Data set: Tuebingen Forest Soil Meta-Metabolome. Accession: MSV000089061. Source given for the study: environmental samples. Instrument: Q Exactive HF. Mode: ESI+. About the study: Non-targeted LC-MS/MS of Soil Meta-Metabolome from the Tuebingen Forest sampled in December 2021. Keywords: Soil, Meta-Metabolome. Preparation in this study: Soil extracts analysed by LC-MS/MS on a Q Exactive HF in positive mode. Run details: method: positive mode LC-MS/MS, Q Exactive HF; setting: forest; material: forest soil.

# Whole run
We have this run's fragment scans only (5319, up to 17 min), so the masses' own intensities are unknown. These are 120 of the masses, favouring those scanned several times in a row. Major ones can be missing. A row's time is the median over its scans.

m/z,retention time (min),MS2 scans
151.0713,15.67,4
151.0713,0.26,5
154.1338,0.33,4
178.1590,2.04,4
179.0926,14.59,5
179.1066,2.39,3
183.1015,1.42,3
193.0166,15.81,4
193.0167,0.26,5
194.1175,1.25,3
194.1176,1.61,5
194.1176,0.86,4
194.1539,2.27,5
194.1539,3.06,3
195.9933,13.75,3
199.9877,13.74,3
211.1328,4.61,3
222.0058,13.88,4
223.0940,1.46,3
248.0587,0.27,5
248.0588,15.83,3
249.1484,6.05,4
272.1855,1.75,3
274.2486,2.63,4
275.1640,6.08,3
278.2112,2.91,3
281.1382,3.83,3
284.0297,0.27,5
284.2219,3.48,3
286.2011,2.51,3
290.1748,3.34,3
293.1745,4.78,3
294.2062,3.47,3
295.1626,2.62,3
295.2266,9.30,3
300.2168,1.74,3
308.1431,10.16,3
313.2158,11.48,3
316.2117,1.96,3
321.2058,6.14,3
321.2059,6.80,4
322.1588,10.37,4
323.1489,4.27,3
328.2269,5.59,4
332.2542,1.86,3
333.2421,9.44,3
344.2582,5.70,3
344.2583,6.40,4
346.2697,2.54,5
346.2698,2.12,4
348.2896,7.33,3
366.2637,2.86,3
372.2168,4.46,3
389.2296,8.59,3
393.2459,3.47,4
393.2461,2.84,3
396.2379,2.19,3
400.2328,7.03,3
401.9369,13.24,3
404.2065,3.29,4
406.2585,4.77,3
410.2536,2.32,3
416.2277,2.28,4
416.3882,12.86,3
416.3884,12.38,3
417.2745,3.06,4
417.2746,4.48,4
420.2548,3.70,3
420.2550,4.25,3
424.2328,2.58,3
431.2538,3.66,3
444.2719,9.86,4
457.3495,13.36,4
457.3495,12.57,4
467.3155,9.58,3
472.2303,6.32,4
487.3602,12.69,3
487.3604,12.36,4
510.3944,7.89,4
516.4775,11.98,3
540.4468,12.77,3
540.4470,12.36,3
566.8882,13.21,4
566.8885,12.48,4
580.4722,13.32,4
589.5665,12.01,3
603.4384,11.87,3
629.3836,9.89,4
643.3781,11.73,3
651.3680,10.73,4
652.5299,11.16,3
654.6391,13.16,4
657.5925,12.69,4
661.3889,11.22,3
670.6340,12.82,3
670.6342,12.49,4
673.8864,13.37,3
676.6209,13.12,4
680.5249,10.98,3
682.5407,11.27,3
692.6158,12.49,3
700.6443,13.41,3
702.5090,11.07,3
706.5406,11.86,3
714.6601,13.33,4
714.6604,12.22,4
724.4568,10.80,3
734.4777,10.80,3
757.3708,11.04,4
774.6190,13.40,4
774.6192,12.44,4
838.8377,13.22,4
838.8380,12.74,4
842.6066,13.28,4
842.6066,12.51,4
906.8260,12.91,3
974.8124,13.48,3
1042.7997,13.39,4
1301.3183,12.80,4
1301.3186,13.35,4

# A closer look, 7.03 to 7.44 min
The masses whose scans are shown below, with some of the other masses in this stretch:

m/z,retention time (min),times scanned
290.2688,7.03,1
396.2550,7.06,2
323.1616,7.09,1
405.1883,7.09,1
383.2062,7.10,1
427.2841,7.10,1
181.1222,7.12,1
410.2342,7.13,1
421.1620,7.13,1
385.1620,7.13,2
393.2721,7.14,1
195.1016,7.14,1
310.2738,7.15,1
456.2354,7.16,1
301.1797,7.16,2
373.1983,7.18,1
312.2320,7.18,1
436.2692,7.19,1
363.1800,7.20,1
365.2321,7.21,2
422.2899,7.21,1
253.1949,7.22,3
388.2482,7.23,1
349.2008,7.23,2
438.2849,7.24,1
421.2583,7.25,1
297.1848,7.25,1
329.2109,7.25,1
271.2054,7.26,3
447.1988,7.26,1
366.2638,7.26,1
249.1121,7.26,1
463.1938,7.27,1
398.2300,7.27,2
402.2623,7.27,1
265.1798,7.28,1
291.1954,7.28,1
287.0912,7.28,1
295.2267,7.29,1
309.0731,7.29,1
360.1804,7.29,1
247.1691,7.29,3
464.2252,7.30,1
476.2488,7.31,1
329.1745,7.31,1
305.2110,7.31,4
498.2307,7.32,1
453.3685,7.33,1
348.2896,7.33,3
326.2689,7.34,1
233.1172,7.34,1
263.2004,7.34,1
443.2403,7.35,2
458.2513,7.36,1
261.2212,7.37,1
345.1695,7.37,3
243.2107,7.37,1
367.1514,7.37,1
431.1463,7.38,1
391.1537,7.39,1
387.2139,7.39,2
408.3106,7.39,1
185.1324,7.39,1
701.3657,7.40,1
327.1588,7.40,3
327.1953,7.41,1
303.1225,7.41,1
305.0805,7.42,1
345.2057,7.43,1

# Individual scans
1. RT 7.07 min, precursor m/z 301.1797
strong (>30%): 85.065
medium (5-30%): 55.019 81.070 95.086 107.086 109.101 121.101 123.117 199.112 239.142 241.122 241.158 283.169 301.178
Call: The ion is C19H25O3+. This scan alone may not settle the call.
Peaks: 301.178 precursor; 241.122 C16H17O2+ loss of C3H8O; 239.142 C17H19O+ loss of C2H6O2; 199.112 C14H15O+; 109.101 C8H13+; 107.086 C8H11+; 95.086 C7H11+; 85.065 C5H9O+; 81.070 C6H9+; 55.019 C3H3O+

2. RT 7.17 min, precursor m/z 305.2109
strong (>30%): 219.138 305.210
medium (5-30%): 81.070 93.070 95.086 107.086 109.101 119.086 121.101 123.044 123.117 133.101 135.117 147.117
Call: The ion is C19H29O3+.
Peaks: 305.210 precursor; 219.138 C14H19O2+ loss of C5H10O; 123.044 C7H7O2+; 119.086 C9H11+; 109.101 C8H13+; 107.086 C8H11+; 95.086 C7H11+; 93.070 C7H9+; 81.070 C6H9+

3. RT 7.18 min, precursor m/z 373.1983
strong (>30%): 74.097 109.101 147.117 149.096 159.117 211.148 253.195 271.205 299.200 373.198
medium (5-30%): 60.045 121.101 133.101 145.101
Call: C20H30NaO5+; most likely C20H30O5 as [M+Na]+. No structure assigned.
Peaks: 373.198 precursor; 299.200 C20H27O2+; 271.205 C19H27O+; 253.195 C19H25+; 211.148 C16H19+; 109.101 C8H13+

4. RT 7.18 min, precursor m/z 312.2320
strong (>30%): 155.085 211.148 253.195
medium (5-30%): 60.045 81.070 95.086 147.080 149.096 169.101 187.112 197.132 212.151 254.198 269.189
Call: The ion is C21H30NO+.
Peaks: 253.195 C19H25+ loss of C2H5NO; 211.148 C16H19+; 197.132 C15H17+; 187.112 C13H15O+; 169.101 C13H13+; 155.085 C12H11+; 147.080 C10H11O+; 95.086 C7H11+; 81.070 C6H9+; 60.045 C2H6NO+

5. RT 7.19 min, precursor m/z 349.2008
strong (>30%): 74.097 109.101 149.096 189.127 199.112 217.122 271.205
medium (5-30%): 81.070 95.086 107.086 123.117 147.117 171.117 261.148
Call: C20H29O5+; most likely C20H28O5 as [M+H]+. No structure assigned.
Peaks: 271.205 C19H27O+ loss of CH2O4; 261.148 C16H21O3+ loss of C4H8O2; 217.122 C14H17O2+; 199.112 C14H15O+; 189.127 C13H17O+; 171.117 C13H15+; 109.101 C8H13+; 107.086 C8H11+; 95.086 C7H11+; 81.070 C6H9+

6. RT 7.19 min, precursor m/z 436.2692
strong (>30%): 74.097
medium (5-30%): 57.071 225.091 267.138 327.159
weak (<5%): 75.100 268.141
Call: Fragments with one fitting formula: 74.097 C4H12N+. Ranked ion formulas (unconfirmed): C24H38NO6+ 0.49.

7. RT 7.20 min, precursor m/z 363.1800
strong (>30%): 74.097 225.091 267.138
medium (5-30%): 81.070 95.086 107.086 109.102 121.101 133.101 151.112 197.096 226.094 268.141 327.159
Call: C20H27O6+; most likely C20H26O6 as [M+H]+. No structure assigned.
Peaks: 327.159 C20H23O4+ loss of 2 H2O; 267.138 C18H19O2+; 197.096 C14H13O+; 151.112 C10H15O+; 109.102 C8H13+; 107.086 C8H11+; 95.086 C7H11+; 81.070 C6H9+

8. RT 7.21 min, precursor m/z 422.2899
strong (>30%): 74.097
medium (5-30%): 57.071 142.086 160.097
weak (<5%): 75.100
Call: The ion is C24H40NO5+.
Peaks: 160.097 C7H14NO3+; 57.071 C4H9+

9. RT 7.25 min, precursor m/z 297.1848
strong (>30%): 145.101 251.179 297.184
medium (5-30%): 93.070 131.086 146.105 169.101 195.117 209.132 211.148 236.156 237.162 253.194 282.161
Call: The ion is C20H25O2+.
Peaks: 297.184 precursor; 282.161 C19H22O2+•; 251.179 C19H23+ loss of CH2O2; 236.156 C18H20+•; 211.148 C16H19+ loss of C4H6O2; 209.132 C16H17+ loss of C4H8O2; 195.117 C15H15+; 169.101 C13H13+; 93.070 C7H9+

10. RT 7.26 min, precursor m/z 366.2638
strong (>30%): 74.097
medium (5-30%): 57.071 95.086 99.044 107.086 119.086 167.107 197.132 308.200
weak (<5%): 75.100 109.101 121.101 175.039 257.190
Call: C21H36NO4+; most likely C21H35NO4 as [M+H]+. No structure assigned.
Peaks: 257.190 C18H25O+; 197.132 C15H17+; 175.039 C10H7O3+; 167.107 C10H15O2+; 119.086 C9H11+; 109.101 C8H13+; 107.086 C8H11+; 99.044 C5H7O2+; 95.086 C7H11+; 74.097 C4H12N+; 57.071 C4H9+

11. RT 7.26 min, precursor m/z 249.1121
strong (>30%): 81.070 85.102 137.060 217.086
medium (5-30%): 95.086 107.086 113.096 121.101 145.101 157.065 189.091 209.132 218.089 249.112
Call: The ion is C14H17O4+.
Peaks: 249.112 precursor; 217.086 C13H13O3+ loss of CH4O; 189.091 C12H13O2+ loss of C2H4O2; 157.065 C11H9O+ loss of C3H8O3; 137.060 C8H9O2+; 113.096 C7H13O+; 107.086 C8H11+; 95.086 C7H11+; 85.102 C6H13+; 81.070 C6H9+

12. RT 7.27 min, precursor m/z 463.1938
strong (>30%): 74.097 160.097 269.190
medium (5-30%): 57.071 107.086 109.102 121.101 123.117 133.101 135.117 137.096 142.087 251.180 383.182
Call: Tentative composition C22H32NaO9+. Another ion of the same compound would help confirm this.
Peaks: 269.190 C19H25O+; 251.180 C19H23+; 137.096 C9H13O+; 109.102 C8H13+; 107.086 C8H11+; 57.071 C4H9+

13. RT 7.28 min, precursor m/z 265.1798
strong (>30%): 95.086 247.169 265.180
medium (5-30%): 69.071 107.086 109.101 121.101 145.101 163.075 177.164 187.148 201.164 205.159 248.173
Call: The ion is C16H25O3+.
Peaks: 265.180 precursor; 247.169 C16H23O2+ loss of H2O; 205.159 C14H21O+ loss of C2H4O2; 201.164 C15H21+ loss of CH2O2 + H2O; 187.148 C14H19+ loss of C2H6O3; 177.164 C13H21+ loss of C3H4O3; 163.075 C10H11O2+; 109.101 C8H13+; 107.086 C8H11+; 95.086 C7H11+; 69.071 C5H9+

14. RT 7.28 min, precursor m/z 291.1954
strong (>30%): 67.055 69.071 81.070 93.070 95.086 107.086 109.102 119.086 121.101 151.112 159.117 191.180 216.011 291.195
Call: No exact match. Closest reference: FA 18:3;O2 ([M+H-H2O]+ 293.2111), shifted by -2.0157 (-H2). Ion formula C18H27O3+. Treat the relationship as a lead only.
Peaks: 291.195 precursor; 151.112 C10H15O+; 119.086 C9H11+; 109.102 C8H13+; 107.086 C8H11+; 95.086 C7H11+; 93.070 C7H9+; 81.070 C6H9+; 69.071 C5H9+; 67.055 C5H7+

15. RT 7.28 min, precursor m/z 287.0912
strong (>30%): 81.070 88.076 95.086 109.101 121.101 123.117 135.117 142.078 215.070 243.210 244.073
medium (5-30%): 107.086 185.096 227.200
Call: The ion is C16H15O5+.
Peaks: 244.073 C14H12O4+•; 215.070 C13H11O3+ loss of C3H4O2; 185.096 C13H13O+; 142.078 C11H10+•; 107.086 C8H11+; 81.070 C6H9+

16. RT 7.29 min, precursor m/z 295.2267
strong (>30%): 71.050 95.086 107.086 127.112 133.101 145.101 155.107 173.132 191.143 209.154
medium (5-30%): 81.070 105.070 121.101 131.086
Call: The ion is C18H31O3+.
Peaks: 209.154 C13H21O2+ loss of C5H10O; 191.143 C13H19O+; 155.107 C9H15O2+; 127.112 C8H15O+; 107.086 C8H11+; 105.070 C8H9+; 95.086 C7H11+; 81.070 C6H9+; 71.050 C4H7O+

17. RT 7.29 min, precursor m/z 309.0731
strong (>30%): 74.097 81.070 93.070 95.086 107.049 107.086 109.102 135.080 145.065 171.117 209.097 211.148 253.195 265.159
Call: Tentative composition C16H14NaO5+.

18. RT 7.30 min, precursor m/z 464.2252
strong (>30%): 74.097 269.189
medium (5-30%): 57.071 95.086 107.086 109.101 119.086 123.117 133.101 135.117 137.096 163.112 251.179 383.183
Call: Tentative composition C22H35NNaO8+. Another ion of the same compound would help confirm this.
Peaks: 251.179 C19H23+; 163.112 C11H15O+; 137.096 C9H13O+; 119.086 C9H11+; 109.101 C8H13+; 107.086 C8H11+; 95.086 C7H11+; 74.097 C4H12N+; 57.071 C4H9+

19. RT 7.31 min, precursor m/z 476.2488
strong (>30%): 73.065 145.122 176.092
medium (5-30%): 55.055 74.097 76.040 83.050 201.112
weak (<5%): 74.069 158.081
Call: Tentative composition C22H38NO10+.
Peaks: 201.112 C10H17O4+; 176.092 C7H14NO4+; 158.081 C7H12NO3+; 145.122 C8H17O2+; 83.050 C5H7O+; 76.040 C2H6NO2+; 74.097 C4H12N+; 73.065 C4H9O+; 55.055 C4H7+

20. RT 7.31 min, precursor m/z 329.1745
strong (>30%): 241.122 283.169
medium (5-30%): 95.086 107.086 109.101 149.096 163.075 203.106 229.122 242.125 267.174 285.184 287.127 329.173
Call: C20H25O4+; most likely C20H24O4 as [M+H]+. No structure assigned.
Peaks: 329.173 precursor; 267.174 C19H23O+ loss of CH2O3; 241.122 C16H17O2+ loss of C4H8O2; 229.122 C15H17O2+; 203.106 C13H15O2+; 163.075 C10H11O2+; 109.101 C8H13+; 107.086 C8H11+; 95.086 C7H11+

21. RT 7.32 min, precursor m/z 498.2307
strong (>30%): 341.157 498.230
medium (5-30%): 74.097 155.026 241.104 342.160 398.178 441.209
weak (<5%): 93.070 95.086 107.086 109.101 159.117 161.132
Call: Fragments with one fitting formula: 161.132 C12H17+, 109.101 C8H13+, 107.086 C8H11+, 95.086 C7H11+, 93.070 C7H9+, 74.097 C4H12N+.

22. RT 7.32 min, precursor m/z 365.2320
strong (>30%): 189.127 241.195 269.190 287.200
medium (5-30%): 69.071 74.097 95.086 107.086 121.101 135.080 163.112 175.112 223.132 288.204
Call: C21H33O5+; most likely C21H32O5 as [M+H]+. No structure assigned.
Peaks: 287.200 C19H27O2+ loss of C2H6O3; 269.190 C19H25O+; 241.195 C18H25+; 223.132 C13H19O3+; 189.127 C13H17O+; 175.112 C12H15O+; 163.112 C11H15O+; 135.080 C9H11O+; 107.086 C8H11+; 95.086 C7H11+; 69.071 C5H9+

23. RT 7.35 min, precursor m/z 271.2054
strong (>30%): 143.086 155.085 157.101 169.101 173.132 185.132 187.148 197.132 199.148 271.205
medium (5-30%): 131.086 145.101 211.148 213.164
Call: The ion is C19H27O+.
Peaks: 271.205 precursor; 213.164 C16H21+ loss of C3H6O; 211.148 C16H19+ loss of C3H8O; 199.148 C15H19+ loss of C4H8O; 197.132 C15H17+ loss of C4H10O; 187.148 C14H19+ loss of C5H8O; 185.132 C14H17+ loss of C5H10O; 169.101 C13H13+; 157.101 C12H13+; 155.085 C12H11+; 143.086 C11H11+

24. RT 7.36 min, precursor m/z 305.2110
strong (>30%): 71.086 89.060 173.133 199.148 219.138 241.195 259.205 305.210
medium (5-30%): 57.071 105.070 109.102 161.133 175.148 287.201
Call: C19H29O3+; most likely C19H28O3 as [M+H]+. No structure assigned.
Peaks: 305.210 precursor; 287.201 C19H27O2+ loss of H2O; 259.205 C18H27O+ loss of CH2O2; 241.195 C18H25+ loss of CH2O2 + H2O; 219.138 C14H19O2+ loss of C5H10O; 199.148 C15H19+; 175.148 C13H19+; 161.133 C12H17+; 109.102 C8H13+; 105.070 C8H9+; 71.086 C5H11+; 57.071 C4H9+

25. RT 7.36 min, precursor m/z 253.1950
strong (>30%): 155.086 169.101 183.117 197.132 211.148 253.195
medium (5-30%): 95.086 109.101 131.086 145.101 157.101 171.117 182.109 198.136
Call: The ion is C19H25+.
Peaks: 253.195 precursor; 211.148 C16H19+ loss of C3H6; 197.132 C15H17+ loss of C4H8; 183.117 C14H15+ loss of C5H10; 171.117 C13H15+ loss of C6H10; 169.101 C13H13+ loss of C6H12; 157.101 C12H13+ loss of C7H12; 155.086 C12H11+ loss of C7H14; 109.101 C8H13+; 95.086 C7H11+

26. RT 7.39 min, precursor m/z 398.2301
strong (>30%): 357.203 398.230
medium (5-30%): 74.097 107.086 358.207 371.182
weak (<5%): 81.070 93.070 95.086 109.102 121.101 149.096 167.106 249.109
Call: The ion is C22H33NNaO4+. Another ion of the same compound would help confirm this.
Peaks: 398.230 precursor; 357.203 C20H30NaO4+ loss of C2H3N; 249.109 C12H18NaO4+; 167.106 C10H15O2+; 109.102 C8H13+; 107.086 C8H11+; 95.086 C7H11+; 93.070 C7H9+; 81.070 C6H9+; 74.097 C4H12N+

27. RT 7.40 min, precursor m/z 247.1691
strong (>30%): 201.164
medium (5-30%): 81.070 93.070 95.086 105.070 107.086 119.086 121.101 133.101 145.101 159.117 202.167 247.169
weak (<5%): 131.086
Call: The ion is C16H23O2+.
Peaks: 247.169 precursor; 201.164 C15H21+ loss of CH2O2; 119.086 C9H11+; 107.086 C8H11+; 105.070 C8H9+; 95.086 C7H11+; 93.070 C7H9+; 81.070 C6H9+

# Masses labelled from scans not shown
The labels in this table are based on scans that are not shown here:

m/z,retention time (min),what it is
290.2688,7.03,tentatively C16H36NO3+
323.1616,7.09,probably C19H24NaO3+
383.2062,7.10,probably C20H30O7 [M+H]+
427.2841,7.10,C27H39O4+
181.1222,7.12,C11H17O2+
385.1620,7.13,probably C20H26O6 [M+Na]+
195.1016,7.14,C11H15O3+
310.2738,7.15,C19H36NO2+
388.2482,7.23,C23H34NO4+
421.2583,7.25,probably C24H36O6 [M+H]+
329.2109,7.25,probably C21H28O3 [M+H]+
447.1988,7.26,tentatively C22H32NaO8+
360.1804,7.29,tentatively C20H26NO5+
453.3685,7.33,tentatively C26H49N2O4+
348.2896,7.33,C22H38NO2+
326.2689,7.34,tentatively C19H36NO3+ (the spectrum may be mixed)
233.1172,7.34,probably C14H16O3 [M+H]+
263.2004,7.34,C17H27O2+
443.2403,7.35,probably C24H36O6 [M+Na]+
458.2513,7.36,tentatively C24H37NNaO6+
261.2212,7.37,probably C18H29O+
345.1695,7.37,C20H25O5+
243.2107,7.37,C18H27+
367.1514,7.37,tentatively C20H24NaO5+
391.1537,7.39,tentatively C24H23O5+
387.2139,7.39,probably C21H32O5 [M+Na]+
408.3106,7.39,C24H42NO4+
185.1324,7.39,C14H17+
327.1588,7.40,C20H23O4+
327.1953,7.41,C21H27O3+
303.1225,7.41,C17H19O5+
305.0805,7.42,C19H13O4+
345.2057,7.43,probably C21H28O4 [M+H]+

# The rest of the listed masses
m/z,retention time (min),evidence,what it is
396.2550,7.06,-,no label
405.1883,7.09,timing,probably [M+Na]+ of the molecule that gives 383.2062 (C20H30O7)
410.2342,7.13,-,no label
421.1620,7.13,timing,probably [M+K]+ of the molecule that gives 383.2062 (C20H30O7)
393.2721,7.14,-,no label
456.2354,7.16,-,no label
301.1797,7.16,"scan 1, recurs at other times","probably C19H25O3+ (perhaps background, or a peak's tail)"
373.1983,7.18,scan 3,probably C20H30O5 [M+Na]+
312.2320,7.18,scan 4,C21H30NO+
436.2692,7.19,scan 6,no label
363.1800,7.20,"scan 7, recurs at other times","probably C20H26O6 [M+H]+ (perhaps background, or a peak's tail)"
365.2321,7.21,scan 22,probably C21H32O5 [M+H]+
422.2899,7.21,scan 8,C24H40NO5+
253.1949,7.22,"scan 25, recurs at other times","C19H25+ (perhaps background, or a peak's tail)"
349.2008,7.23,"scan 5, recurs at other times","probably C20H28O5 [M+H]+ (perhaps background, or a peak's tail)"
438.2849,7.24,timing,probably [M+NH4]+ of the molecule that gives 421.2583 (C24H36O6)
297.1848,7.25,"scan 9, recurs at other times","C20H25O2+ (perhaps background, or a peak's tail)"
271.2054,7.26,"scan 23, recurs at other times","C19H27O+ (perhaps background, or a peak's tail)"
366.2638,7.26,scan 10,probably C21H35NO4 [M+H]+
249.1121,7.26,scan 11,C14H17O4+
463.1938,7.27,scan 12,tentatively C22H32NaO9+
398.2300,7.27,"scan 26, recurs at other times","probably C22H33NNaO4+ (perhaps background, or a peak's tail)"
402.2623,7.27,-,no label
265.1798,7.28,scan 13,C16H25O3+
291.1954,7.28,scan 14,C18H27O3+
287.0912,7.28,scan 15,C16H15O5+
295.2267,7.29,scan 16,C18H31O3+
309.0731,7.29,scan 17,tentatively C16H14NaO5+
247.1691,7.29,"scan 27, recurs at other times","C16H23O2+ (perhaps background, or a peak's tail)"
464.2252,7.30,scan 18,tentatively C22H35NNaO8+
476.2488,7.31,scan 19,tentatively C22H38NO10+
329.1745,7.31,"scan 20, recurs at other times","probably C20H24O4 [M+H]+ (perhaps background, or a peak's tail)"
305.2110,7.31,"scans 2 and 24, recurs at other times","probably C19H28O3 [M+H]+ (perhaps background, or a peak's tail)"
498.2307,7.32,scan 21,no label
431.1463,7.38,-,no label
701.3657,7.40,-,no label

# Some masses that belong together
- At 7.10 min, 3 masses probably come from one molecule, C20H30O7: 383.2062 [M+H]+, 405.1883 [M+Na]+ and 421.1620 [M+K]+.
- At 7.25 min, 2 masses probably come from one molecule, C24H36O6: 421.2583 [M+H]+ and 438.2849 [M+NH4]+.